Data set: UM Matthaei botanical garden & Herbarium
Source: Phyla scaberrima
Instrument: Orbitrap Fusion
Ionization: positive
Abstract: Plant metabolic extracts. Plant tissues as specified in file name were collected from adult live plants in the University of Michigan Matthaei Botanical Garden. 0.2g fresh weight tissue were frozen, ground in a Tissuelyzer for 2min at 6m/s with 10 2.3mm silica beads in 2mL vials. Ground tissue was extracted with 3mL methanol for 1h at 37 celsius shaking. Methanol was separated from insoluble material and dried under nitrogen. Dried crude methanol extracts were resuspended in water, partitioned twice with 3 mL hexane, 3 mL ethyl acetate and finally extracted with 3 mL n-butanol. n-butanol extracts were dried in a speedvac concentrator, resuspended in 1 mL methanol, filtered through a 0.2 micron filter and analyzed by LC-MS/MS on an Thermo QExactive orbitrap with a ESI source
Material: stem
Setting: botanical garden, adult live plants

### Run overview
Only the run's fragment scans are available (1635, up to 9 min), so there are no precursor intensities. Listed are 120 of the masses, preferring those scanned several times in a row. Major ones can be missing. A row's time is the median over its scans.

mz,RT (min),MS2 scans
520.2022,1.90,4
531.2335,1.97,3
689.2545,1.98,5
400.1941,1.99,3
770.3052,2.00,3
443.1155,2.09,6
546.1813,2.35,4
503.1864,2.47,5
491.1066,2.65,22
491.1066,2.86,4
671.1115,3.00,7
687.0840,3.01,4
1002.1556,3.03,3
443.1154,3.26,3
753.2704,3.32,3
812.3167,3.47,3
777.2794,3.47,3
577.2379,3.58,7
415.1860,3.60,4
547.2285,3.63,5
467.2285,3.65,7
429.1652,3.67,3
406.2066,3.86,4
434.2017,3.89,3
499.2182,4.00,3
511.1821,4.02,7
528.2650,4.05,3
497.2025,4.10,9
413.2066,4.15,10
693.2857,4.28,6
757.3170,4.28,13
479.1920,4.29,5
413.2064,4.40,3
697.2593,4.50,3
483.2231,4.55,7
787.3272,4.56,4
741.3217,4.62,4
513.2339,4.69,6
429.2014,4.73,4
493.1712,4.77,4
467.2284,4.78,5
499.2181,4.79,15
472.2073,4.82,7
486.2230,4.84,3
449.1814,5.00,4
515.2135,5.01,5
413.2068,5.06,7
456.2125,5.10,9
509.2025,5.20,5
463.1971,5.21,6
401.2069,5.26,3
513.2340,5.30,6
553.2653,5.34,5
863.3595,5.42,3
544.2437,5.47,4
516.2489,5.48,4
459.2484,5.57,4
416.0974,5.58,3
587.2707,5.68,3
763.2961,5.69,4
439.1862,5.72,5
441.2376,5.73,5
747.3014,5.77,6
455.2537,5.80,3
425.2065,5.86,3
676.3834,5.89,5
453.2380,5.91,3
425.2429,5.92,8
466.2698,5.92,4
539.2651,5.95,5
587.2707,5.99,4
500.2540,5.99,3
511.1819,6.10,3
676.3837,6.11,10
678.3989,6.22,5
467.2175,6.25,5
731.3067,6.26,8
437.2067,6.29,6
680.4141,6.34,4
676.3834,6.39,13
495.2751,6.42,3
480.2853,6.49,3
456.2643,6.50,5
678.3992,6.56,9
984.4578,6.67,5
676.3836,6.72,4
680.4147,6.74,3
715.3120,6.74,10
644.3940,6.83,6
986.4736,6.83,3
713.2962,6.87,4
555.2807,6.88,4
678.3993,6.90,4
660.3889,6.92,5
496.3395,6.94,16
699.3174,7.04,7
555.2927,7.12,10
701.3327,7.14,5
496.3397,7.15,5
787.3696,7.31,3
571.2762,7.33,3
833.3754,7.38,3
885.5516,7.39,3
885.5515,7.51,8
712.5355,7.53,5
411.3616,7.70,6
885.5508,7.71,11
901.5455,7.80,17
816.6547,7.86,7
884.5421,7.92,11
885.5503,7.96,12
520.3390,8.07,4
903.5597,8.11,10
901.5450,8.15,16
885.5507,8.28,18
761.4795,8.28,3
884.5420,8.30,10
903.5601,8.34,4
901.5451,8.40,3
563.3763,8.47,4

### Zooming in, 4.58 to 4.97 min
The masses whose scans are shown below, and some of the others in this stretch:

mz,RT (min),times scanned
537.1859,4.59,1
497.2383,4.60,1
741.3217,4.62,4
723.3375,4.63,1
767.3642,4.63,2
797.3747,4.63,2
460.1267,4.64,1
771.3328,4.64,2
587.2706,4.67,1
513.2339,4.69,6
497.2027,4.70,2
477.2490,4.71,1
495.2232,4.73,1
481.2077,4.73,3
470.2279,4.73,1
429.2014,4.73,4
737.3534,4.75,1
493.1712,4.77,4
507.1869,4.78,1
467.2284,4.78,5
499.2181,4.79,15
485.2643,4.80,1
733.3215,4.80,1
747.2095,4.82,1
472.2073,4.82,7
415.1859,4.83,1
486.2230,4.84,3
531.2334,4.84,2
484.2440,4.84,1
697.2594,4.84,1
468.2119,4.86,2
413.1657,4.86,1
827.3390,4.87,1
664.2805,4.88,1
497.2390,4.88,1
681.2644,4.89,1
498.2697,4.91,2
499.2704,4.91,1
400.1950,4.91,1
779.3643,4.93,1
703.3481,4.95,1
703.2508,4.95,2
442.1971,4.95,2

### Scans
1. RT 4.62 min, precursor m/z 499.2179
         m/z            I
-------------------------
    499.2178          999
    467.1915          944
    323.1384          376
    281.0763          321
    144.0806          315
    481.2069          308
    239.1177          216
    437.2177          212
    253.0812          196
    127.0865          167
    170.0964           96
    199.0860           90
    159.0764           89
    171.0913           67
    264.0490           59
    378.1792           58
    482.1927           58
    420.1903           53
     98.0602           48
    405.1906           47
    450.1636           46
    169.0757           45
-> C25H31N4O7+; most likely C25H30N4O7 as [M+H]+. No structure assigned. (p = 0.92).
Peak assignments:
  499.2178 C25H31N4O7+ precursor
  482.1927 C25H28N3O7+ (loss of NH3)
  481.2069 C25H29N4O6+ (loss of H2O)
  467.1915 C24H27N4O6+ (loss of CH4O)
  437.2177 C24H29N4O4+ (loss of CH2O3)
  420.1903 C24H26N3O4+ (loss of CH5NO3)
  323.1384 C19H19N2O3+
  281.0763 C12H13N2O6+
  264.0490 C12H10NO6+
  253.0812 C11H13N2O5+
  239.1177 C15H15N2O+
  199.0860 C12H11N2O+
  171.0913 C11H11N2+
  170.0964 C12H12N+
  169.0757 C11H9N2+
  159.0764 C6H11N2O3+
  144.0806 C10H10N+
  127.0865 C6H11N2O+
  98.0602 C5H8NO+

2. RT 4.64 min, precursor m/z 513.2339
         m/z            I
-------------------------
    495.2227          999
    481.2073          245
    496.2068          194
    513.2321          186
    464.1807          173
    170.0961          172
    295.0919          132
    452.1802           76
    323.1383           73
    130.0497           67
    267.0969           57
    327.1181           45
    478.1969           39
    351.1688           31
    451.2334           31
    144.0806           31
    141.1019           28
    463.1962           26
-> C26H33N4O7+; most likely C26H32N4O7 as [M+H]+. No structure assigned. (p = 0.98).
Peak assignments:
  513.2321 C26H33N4O7+ precursor
  496.2068 C26H30N3O7+ (loss of NH3)
  495.2227 C26H31N4O6+ (loss of H2O)
  481.2073 C25H29N4O6+ (loss of CH4O)
  464.1807 C25H26N3O6+
  452.1802 C24H26N3O6+ (loss of C2H7NO)
  327.1181 C14H19N2O7+
  323.1383 C19H19N2O3+
  295.0919 C13H15N2O6+
  267.0969 C12H15N2O5+
  170.0961 C12H12N+
  130.0497 C5H8NO3+

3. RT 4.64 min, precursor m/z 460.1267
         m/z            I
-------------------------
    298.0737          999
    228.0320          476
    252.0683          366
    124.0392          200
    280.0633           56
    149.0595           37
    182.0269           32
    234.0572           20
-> The ion is C19H26NO10S+. (p = 0.99). Likely class: Carboxylic acids and derivatives.
Peak assignments:
  298.0737 C13H16NO5S+
  280.0633 C13H14NO4S+
  252.0683 C12H14NO3S+
  228.0320 C9H10NO4S+
  124.0392 C6H6NO2+

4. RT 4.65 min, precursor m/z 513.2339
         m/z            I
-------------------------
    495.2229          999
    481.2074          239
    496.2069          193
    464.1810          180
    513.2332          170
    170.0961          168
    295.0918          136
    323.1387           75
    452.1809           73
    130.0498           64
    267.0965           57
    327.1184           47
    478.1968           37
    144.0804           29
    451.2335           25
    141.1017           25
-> C26H33N4O7+; most likely C26H32N4O7 as [M+H]+. No structure assigned. (p = 0.98).
Peak assignments:
  513.2332 C26H33N4O7+ precursor
  496.2069 C26H30N3O7+ (loss of NH3)
  495.2229 C26H31N4O6+ (loss of H2O)
  481.2074 C25H29N4O6+ (loss of CH4O)
  464.1810 C25H26N3O6+
  452.1809 C24H26N3O6+ (loss of C2H7NO)
  327.1184 C14H19N2O7+
  323.1387 C19H19N2O3+
  295.0918 C13H15N2O6+
  267.0965 C12H15N2O5+
  170.0961 C12H12N+
  130.0498 C5H8NO3+

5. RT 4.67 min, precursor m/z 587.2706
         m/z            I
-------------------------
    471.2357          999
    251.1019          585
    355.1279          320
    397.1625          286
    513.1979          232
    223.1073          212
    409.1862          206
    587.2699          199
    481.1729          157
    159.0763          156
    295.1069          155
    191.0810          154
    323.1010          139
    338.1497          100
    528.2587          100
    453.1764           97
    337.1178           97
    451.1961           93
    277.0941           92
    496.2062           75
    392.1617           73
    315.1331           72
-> Fragments with one fitting formula: 159.0763 C6H11N2O3+. Ranked ion formulas (unconfirmed): C29H39N4O9+, score 0.12.

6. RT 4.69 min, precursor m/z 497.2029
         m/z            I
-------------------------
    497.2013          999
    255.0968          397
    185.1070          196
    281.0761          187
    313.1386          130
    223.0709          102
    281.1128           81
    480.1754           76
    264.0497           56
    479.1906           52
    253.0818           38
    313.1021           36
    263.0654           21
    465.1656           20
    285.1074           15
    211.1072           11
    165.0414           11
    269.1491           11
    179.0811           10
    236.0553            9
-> Best ion formula, uncertain: C25H29N4O7+. (p = 0.51).
Peak assignments:
  497.2013 C25H29N4O7+ precursor
  480.1754 C25H26N3O7+ (loss of NH3)
  479.1906 C25H27N4O6+ (loss of H2O)
  313.1386 C14H21N2O6+
  313.1021 C13H17N2O7+
  281.1128 C13H17N2O5+
  281.0761 C12H13N2O6+
  264.0497 C12H10NO6+
  263.0654 C12H11N2O5+
  255.0968 C11H15N2O5+
  253.0818 C11H13N2O5+
  223.0709 C10H11N2O4+
  185.1070 C12H13N2+

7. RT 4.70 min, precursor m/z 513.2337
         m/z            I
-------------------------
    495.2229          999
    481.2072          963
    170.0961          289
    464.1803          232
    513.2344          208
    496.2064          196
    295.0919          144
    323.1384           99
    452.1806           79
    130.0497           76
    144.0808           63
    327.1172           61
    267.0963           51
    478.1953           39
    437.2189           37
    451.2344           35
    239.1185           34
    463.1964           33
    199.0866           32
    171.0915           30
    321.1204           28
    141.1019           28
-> C26H33N4O7+; most likely C26H32N4O7 as [M+H]+. No structure assigned. (p = 0.98).
Peak assignments:
  513.2344 C26H33N4O7+ precursor
  496.2064 C26H30N3O7+ (loss of NH3)
  495.2229 C26H31N4O6+ (loss of H2O)
  481.2072 C25H29N4O6+ (loss of CH4O)
  464.1803 C25H26N3O6+
  452.1806 C24H26N3O6+ (loss of C2H7NO)
  323.1384 C19H19N2O3+
  295.0919 C13H15N2O6+
  267.0963 C12H15N2O5+
  170.0961 C12H12N+
  144.0808 C10H10N+
  130.0497 C5H8NO3+

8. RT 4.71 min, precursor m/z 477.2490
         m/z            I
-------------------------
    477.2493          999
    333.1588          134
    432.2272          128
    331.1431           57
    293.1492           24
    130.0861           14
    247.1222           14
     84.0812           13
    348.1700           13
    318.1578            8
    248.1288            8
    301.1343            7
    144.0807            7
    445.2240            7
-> Best ion formula, uncertain: C27H33N4O4+. (p = 0.85).
Peak assignments:
  477.2493 C27H33N4O4+ precursor
  445.2240 C26H29N4O3+ (loss of CH4O)
  432.2272 C26H30N3O3+ (loss of CH3NO)
  348.1700 C21H22N3O2+
  333.1588 C21H21N2O2+
  331.1431 C21H19N2O2+
  293.1492 C15H21N2O4+
  247.1222 C17H15N2+
  144.0807 C10H10N+
  130.0861 C6H12NO2+
  84.0812 C5H10N+

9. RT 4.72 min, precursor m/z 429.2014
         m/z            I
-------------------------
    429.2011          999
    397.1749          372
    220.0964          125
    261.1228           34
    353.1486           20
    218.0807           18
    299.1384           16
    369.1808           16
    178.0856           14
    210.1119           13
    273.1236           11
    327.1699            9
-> The ion is C23H29N2O6+. (p = 1.00). Likely class: Indoles and derivatives.
Peak assignments:
  429.2011 C23H29N2O6+ precursor
  397.1749 C22H25N2O5+ (loss of CH4O)
  369.1808 C21H25N2O4+ (loss of C2H4O2)
  353.1486 C20H21N2O4+ (loss of C3H8O2)
  299.1384 C17H19N2O3+
  261.1228 C14H17N2O3+
  220.0964 C12H14NO3+
  218.0807 C12H12NO3+

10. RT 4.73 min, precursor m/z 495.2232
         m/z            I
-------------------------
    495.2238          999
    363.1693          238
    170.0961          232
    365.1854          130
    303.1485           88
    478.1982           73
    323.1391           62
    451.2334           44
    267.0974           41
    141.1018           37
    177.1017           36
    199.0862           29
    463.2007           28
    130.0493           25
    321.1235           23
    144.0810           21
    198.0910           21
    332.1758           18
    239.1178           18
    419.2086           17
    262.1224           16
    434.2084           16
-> Appears at about the same time as scan 2, and the two masses fit one molecule, C26H32N4O7, as [M+H]+ there and [M+H-H2O]+ here. So this ion is probably C26H31N4O6+.
Peak assignments:
  495.2238 C26H31N4O6+ precursor
  451.2334 C25H31N4O4+ (loss of CO2)
  365.1854 C22H25N2O3+
  363.1693 C22H23N2O3+
  332.1758 C21H22N3O+
  323.1391 C19H19N2O3+
  321.1235 C19H17N2O3+
  303.1485 C20H19N2O+
  267.0974 C12H15N2O5+
  262.1224 C18H16NO+
  239.1178 C15H15N2O+
  199.0862 C12H11N2O+
  198.0910 C13H12NO+
  177.1017 C10H13N2O+
  170.0961 C12H12N+
  144.0810 C10H10N+
  141.1018 C7H13N2O+
  130.0493 C5H8NO3+

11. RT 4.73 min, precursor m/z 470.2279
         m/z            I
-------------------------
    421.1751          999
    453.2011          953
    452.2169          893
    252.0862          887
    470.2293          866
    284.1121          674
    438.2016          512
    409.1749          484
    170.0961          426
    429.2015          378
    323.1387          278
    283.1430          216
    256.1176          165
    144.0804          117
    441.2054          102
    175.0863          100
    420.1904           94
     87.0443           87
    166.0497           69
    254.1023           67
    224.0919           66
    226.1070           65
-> The ion is C25H32N3O6+. (p = 0.99).
Peak assignments:
  470.2293 C25H32N3O6+ precursor
  453.2011 C25H29N2O6+ (loss of NH3)
  452.2169 C25H30N3O5+ (loss of H2O)
  438.2016 C24H28N3O5+ (loss of CH4O)
  429.2015 C23H29N2O6+ (loss of C2H3N)
  421.1751 C24H25N2O5+
  420.1904 C24H26N3O4+
  409.1749 C23H25N2O5+ (loss of C2H7NO)
  323.1387 C19H19N2O3+
  284.1121 C13H18NO6+
  283.1430 C17H19N2O2+
  256.1176 C12H18NO5+
  254.1023 C12H16NO5+
  252.0862 C12H14NO5+
  226.1070 C11H16NO4+
  224.0919 C11H14NO4+
  175.0863 C10H11N2O+
  170.0961 C12H12N+
  166.0497 C8H8NO3+
  144.0804 C10H10N+
  87.0443 C4H7O2+

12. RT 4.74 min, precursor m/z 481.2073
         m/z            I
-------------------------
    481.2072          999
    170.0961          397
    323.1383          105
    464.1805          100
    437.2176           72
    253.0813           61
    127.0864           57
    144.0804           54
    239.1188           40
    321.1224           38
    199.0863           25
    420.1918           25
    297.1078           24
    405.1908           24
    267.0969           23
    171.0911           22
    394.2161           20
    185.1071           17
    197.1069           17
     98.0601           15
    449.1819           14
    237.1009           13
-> Comes out with scan 1, and the two masses fit one molecule, C25H30N4O7, as [M+H]+ there and [M+H-H2O]+ here. That would make the ion C25H29N4O6+.
Peak assignments:
  481.2072 C25H29N4O6+ precursor
  464.1805 C25H26N3O6+ (loss of NH3)
  437.2176 C24H29N4O4+ (loss of CO2)
  420.1918 C24H26N3O4+ (loss of CH3NO2)
  405.1908 C23H25N4O3+ (loss of C2H4O3)
  323.1383 C19H19N2O3+
  321.1224 C19H17N2O3+
  297.1078 C13H17N2O6+
  267.0969 C12H15N2O5+
  253.0813 C11H13N2O5+
  199.0863 C12H11N2O+
  197.1069 C13H13N2+
  185.1071 C12H13N2+
  171.0911 C11H11N2+
  170.0961 C12H12N+
  144.0804 C10H10N+
  127.0864 C6H11N2O+

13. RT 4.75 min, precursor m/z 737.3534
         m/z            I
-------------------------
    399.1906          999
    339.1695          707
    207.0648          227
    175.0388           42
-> Best ion formula, uncertain: C42H49N4O8+. (p = 0.51).
Peak assignments:
  399.1906 C22H27N2O5+
  339.1695 C20H23N2O3+
  207.0648 C11H11O4+
  175.0388 C10H7O3+

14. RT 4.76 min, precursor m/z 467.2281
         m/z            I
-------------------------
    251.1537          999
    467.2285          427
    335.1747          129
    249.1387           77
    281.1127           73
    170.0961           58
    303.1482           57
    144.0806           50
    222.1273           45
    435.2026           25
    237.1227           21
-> Best ion formula, uncertain: C25H31N4O5+. (p = 0.51).
Peak assignments:
  467.2285 C25H31N4O5+ precursor
  335.1747 C21H23N2O2+
  303.1482 C20H19N2O+
  281.1127 C13H17N2O5+
  251.1537 C17H19N2+
  249.1387 C17H17N2+
  222.1273 C16H16N+
  170.0961 C12H12N+
  144.0806 C10H10N+

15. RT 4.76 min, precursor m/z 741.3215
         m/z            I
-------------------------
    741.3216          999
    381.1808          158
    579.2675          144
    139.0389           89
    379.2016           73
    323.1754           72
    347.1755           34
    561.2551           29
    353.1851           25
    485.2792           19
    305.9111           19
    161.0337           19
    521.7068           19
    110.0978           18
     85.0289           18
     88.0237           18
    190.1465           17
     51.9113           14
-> Losses from the precursor: C6H10O5 to 579.2675. Fragments with one fitting formula: 139.0389 C7H7O3+. Ranked ion formulas (unconfirmed): C38H49N2O13+, score 0.20.

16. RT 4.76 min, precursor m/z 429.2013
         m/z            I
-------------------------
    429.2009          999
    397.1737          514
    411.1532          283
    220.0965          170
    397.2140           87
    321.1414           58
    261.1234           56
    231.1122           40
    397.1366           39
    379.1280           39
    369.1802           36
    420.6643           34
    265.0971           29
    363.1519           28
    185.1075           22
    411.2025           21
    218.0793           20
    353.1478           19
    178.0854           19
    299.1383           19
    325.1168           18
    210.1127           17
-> The ion is C23H29N2O6+.

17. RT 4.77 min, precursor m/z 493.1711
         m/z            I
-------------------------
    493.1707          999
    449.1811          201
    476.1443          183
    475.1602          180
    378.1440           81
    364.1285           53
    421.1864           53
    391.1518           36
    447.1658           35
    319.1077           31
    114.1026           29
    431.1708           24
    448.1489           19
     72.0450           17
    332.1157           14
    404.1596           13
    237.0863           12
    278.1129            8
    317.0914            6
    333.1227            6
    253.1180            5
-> Tentatively CCC1(O)C(=O)OCc2c1cc1n(c2=O)Cc2c-1nc1cc3c(cc1c2CNC(=O)CCN)OCO3 or a related isomer (C25H24N4O7, [M+H]+). (p = 0.52). Likely class: Camptothecins.
Possible structures for C25H24N4O7 [M+H]+ (probability):
  CCC1(O)C(=O)OCc2c1cc1n(c2=O)Cc2c-1nc1cc3c(cc1c2CNC(=O)CCN)OCO3 (0.34)
  CCC1(O)C(=O)OCc2c1cc1n(c2=O)Cc2c-1nc1cc3c(cc1c2CNC(=O)C(C)N)OCO3 (0.09)
  CCC1(O)C(=O)OCc2c1cc1n(c2=O)Cc2cc3c(NC(=O)CCC(N)C(=O)O)cccc3nc2-1 (0.04)
  other (0.53)
Peak assignments:
  493.1707 C25H25N4O7+ precursor
  476.1443 C25H22N3O7+ (loss of NH3)
  475.1602 C25H23N4O6+ (loss of H2O)
  449.1811 C24H25N4O5+ (loss of CO2)
  448.1489 C24H22N3O6+ (loss of CH3NO)
  447.1658 C24H23N4O5+ (loss of CH2O2)
  431.1708 C24H23N4O4+ (loss of CH2O3)
  421.1864 C23H25N4O4+ (loss of C2O3)
  404.1596 C23H22N3O4+ (loss of C2H3NO3)
  391.1518 C22H21N3O4+•
  378.1440 C21H20N3O4+
  364.1285 C20H18N3O4+
  319.1077 C19H15N2O3+
  237.0863 C11H13N2O4+
  114.1026 C5H12N3+
  72.0450 C3H6NO+

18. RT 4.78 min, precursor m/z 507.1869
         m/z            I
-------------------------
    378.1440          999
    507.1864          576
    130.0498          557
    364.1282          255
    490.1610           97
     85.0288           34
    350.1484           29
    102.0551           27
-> Best ion formula, uncertain: C25H31O11+. This scan alone may not settle the call.

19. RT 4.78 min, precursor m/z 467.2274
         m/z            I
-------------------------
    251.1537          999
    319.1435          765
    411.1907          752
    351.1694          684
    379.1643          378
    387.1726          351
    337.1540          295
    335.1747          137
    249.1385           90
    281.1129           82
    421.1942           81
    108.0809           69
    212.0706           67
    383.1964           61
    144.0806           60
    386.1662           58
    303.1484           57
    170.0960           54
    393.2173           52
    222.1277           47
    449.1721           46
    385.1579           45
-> The ion is C24H35O9+. This scan alone may not settle the call. Much of the strong signal is not assigned to this ion.

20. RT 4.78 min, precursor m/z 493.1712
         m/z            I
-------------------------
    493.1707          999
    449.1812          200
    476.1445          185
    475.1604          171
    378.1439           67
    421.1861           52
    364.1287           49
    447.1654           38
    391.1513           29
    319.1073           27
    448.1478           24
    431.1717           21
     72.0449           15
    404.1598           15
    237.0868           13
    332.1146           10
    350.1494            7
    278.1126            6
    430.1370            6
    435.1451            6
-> Tentatively CCC1(O)C(=O)OCc2c1cc1n(c2=O)Cc2c-1nc1cc3c(cc1c2CNC(=O)CCN)OCO3 or a related isomer (C25H24N4O7, [M+H]+). (p = 0.52). Likely class: Camptothecins.
Possible structures for C25H24N4O7 [M+H]+ (probability):
  CCC1(O)C(=O)OCc2c1cc1n(c2=O)Cc2c-1nc1cc3c(cc1c2CNC(=O)CCN)OCO3 (0.34)
  CCC1(O)C(=O)OCc2c1cc1n(c2=O)Cc2c-1nc1cc3c(cc1c2CNC(=O)C(C)N)OCO3 (0.09)
  CCC1(O)C(=O)OCc2c1cc1n(c2=O)Cc2cc3c(NC(=O)CCC(N)C(=O)O)cccc3nc2-1 (0.04)
  other (0.53)
Peak assignments:
  493.1707 C25H25N4O7+ precursor
  476.1445 C25H22N3O7+ (loss of NH3)
  475.1604 C25H23N4O6+ (loss of H2O)
  449.1812 C24H25N4O5+ (loss of CO2)
  447.1654 C24H23N4O5+ (loss of CH2O2)
  431.1717 C24H23N4O4+ (loss of CH2O3)
  421.1861 C23H25N4O4+ (loss of C2O3)
  404.1598 C23H22N3O4+ (loss of C2H3NO3)
  391.1513 C22H21N3O4+•
  378.1439 C21H20N3O4+
  364.1287 C20H18N3O4+
  319.1073 C19H15N2O3+
  237.0868 C11H13N2O4+
  72.0449 C3H6NO+

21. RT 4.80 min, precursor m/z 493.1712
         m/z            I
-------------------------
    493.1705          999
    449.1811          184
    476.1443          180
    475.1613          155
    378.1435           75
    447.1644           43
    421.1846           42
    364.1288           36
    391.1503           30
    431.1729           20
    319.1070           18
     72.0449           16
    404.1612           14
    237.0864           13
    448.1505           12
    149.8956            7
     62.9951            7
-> Tentatively CCC1(O)C(=O)OCc2c1cc1n(c2=O)Cc2c-1nc1cc3c(cc1c2CNC(=O)CCN)OCO3 or a related isomer (C25H24N4O7, [M+H]+). (p = 0.52). Likely class: Camptothecins.
Possible structures for C25H24N4O7 [M+H]+ (probability):
  CCC1(O)C(=O)OCc2c1cc1n(c2=O)Cc2c-1nc1cc3c(cc1c2CNC(=O)CCN)OCO3 (0.34)
  CCC1(O)C(=O)OCc2c1cc1n(c2=O)Cc2c-1nc1cc3c(cc1c2CNC(=O)C(C)N)OCO3 (0.09)
  CCC1(O)C(=O)OCc2c1cc1n(c2=O)Cc2cc3c(NC(=O)CCC(N)C(=O)O)cccc3nc2-1 (0.04)
  other (0.53)
Peak assignments:
  493.1705 C25H25N4O7+ precursor
  476.1443 C25H22N3O7+ (loss of NH3)
  475.1613 C25H23N4O6+ (loss of H2O)
  449.1811 C24H25N4O5+ (loss of CO2)
  448.1505 C24H22N3O6+ (loss of CH3NO)
  447.1644 C24H23N4O5+ (loss of CH2O2)
  378.1435 C21H20N3O4+
  364.1288 C20H18N3O4+
  319.1070 C19H15N2O3+
  237.0864 C11H13N2O4+
  72.0449 C3H6NO+

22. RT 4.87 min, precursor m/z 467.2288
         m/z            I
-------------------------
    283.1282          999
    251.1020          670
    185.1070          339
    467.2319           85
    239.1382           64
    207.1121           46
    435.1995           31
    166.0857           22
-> Ranked ion formulas (unconfirmed): C25H31N4O5+, score 0.28.

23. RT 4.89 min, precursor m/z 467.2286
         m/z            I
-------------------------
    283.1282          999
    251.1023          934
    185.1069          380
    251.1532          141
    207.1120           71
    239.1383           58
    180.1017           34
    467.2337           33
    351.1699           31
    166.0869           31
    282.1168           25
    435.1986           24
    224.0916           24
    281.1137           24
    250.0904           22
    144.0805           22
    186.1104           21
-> Best ion formula, uncertain: C24H35O9+. This scan alone may not settle the call. Much of the strong signal is not assigned to this ion.

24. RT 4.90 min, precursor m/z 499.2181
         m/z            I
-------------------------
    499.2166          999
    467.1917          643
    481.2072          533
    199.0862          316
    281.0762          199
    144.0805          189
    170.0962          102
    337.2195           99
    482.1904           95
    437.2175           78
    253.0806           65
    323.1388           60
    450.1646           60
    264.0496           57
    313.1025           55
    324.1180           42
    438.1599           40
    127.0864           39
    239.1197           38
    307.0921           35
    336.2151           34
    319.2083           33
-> C25H31N4O7+; most likely C25H30N4O7 as [M+H]+. No structure assigned. (p = 0.95).
Peak assignments:
  499.2166 C25H31N4O7+ precursor
  482.1904 C25H28N3O7+ (loss of NH3)
  481.2072 C25H29N4O6+ (loss of H2O)
  467.1917 C24H27N4O6+ (loss of CH4O)
  450.1646 C24H24N3O6+
  437.2175 C24H29N4O4+ (loss of CH2O3)
  324.1180 C14H18N3O6+
  323.1388 C19H19N2O3+
  313.1025 C13H17N2O7+
  307.0921 C14H15N2O6+
  281.0762 C12H13N2O6+
  264.0496 C12H10NO6+
  199.0862 C12H11N2O+
  170.0962 C12H12N+
  144.0805 C10H10N+
  127.0864 C6H11N2O+

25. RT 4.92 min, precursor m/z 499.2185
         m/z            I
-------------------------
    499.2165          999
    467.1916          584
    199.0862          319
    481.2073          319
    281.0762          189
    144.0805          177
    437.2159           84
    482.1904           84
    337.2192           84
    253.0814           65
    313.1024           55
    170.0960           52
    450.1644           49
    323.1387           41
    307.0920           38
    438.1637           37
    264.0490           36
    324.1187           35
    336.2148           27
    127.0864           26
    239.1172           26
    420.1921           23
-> C25H31N4O7+; most likely C25H30N4O7 as [M+H]+. No structure assigned. (p = 0.94).
Peak assignments:
  499.2165 C25H31N4O7+ precursor
  482.1904 C25H28N3O7+ (loss of NH3)
  481.2073 C25H29N4O6+ (loss of H2O)
  467.1916 C24H27N4O6+ (loss of CH4O)
  450.1644 C24H24N3O6+
  420.1921 C24H26N3O4+ (loss of CH5NO3)
  324.1187 C14H18N3O6+
  323.1387 C19H19N2O3+
  313.1024 C13H17N2O7+
  307.0920 C14H15N2O6+
  281.0762 C12H13N2O6+
  253.0814 C11H13N2O5+
  239.1172 C15H15N2O+
  199.0862 C12H11N2O+
  170.0960 C12H12N+
  144.0805 C10H10N+
  127.0864 C6H11N2O+

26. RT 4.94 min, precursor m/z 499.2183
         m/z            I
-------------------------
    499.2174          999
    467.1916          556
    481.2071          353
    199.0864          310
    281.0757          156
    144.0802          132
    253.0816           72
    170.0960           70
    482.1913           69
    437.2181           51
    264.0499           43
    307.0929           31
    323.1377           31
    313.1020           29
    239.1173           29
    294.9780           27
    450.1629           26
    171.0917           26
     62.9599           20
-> C25H31N4O7+; most likely C25H30N4O7 as [M+H]+. No structure assigned. (p = 0.95).
Peak assignments:
  499.2174 C25H31N4O7+ precursor
  482.1913 C25H28N3O7+ (loss of NH3)
  481.2071 C25H29N4O6+ (loss of H2O)
  467.1916 C24H27N4O6+ (loss of CH4O)
  437.2181 C24H29N4O4+ (loss of CH2O3)
  323.1377 C19H19N2O3+
  313.1020 C13H17N2O7+
  307.0929 C14H15N2O6+
  281.0757 C12H13N2O6+
  264.0499 C12H10NO6+
  253.0816 C11H13N2O5+
  239.1173 C15H15N2O+
  199.0864 C12H11N2O+
  171.0917 C11H11N2+
  170.0960 C12H12N+
  144.0802 C10H10N+

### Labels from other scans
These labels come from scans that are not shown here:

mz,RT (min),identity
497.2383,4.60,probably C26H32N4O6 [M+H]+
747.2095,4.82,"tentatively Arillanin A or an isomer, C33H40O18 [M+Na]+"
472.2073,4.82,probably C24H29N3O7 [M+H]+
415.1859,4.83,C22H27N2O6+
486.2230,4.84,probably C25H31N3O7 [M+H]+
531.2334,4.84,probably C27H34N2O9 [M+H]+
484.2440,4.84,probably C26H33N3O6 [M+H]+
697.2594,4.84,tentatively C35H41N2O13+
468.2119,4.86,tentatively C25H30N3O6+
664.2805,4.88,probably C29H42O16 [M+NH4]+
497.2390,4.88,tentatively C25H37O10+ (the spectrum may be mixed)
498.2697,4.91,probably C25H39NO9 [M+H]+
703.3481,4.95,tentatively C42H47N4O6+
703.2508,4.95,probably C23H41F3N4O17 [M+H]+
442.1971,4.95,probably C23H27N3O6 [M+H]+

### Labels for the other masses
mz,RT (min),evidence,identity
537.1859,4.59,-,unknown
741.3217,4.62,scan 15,unknown
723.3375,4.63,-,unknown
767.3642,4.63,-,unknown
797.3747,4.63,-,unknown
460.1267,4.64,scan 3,C19H26NO10S+
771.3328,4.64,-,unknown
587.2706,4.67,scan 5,unknown
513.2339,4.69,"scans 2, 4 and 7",probably C26H32N4O7 [M+H]+
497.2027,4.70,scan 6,tentatively C25H29N4O7+
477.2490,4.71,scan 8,tentatively C27H33N4O4+
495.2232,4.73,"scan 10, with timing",probably [M+H-H2O]+ of the molecule that gives 513.2339 (C26H32N4O7)
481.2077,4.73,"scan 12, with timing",probably [M+H-H2O]+ of the molecule that gives 499.2181 (C25H30N4O7)
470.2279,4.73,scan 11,C25H32N3O6+
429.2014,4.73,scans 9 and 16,C23H29N2O6+
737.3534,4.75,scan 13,tentatively C42H49N4O8+
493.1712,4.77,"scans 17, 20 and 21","tentatively CCC1(O)C(=O)OCc2c1cc1n(c2=O)Cc2c-1nc1cc3c(cc1c2CNC(=O)CCN)OCO3 or an isomer, C25H24N4O7 [M+H]+"
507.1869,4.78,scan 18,tentatively C25H31O11+
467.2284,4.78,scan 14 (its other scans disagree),tentatively C25H31N4O5+
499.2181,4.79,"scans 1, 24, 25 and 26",probably C25H30N4O7 [M+H]+
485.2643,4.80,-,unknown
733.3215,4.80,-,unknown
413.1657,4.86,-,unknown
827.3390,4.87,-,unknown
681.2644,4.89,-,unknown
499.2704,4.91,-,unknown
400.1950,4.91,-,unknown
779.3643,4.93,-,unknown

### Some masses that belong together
- At 4.69 min, 2 masses probably come from one molecule, C26H32N4O7: 513.2339 [M+H]+ and 495.2232 [M+H-H2O]+.
- At 4.79 min, 2 masses probably come from one molecule, C25H30N4O7: 499.2181 [M+H]+ and 481.2077 [M+H-H2O]+.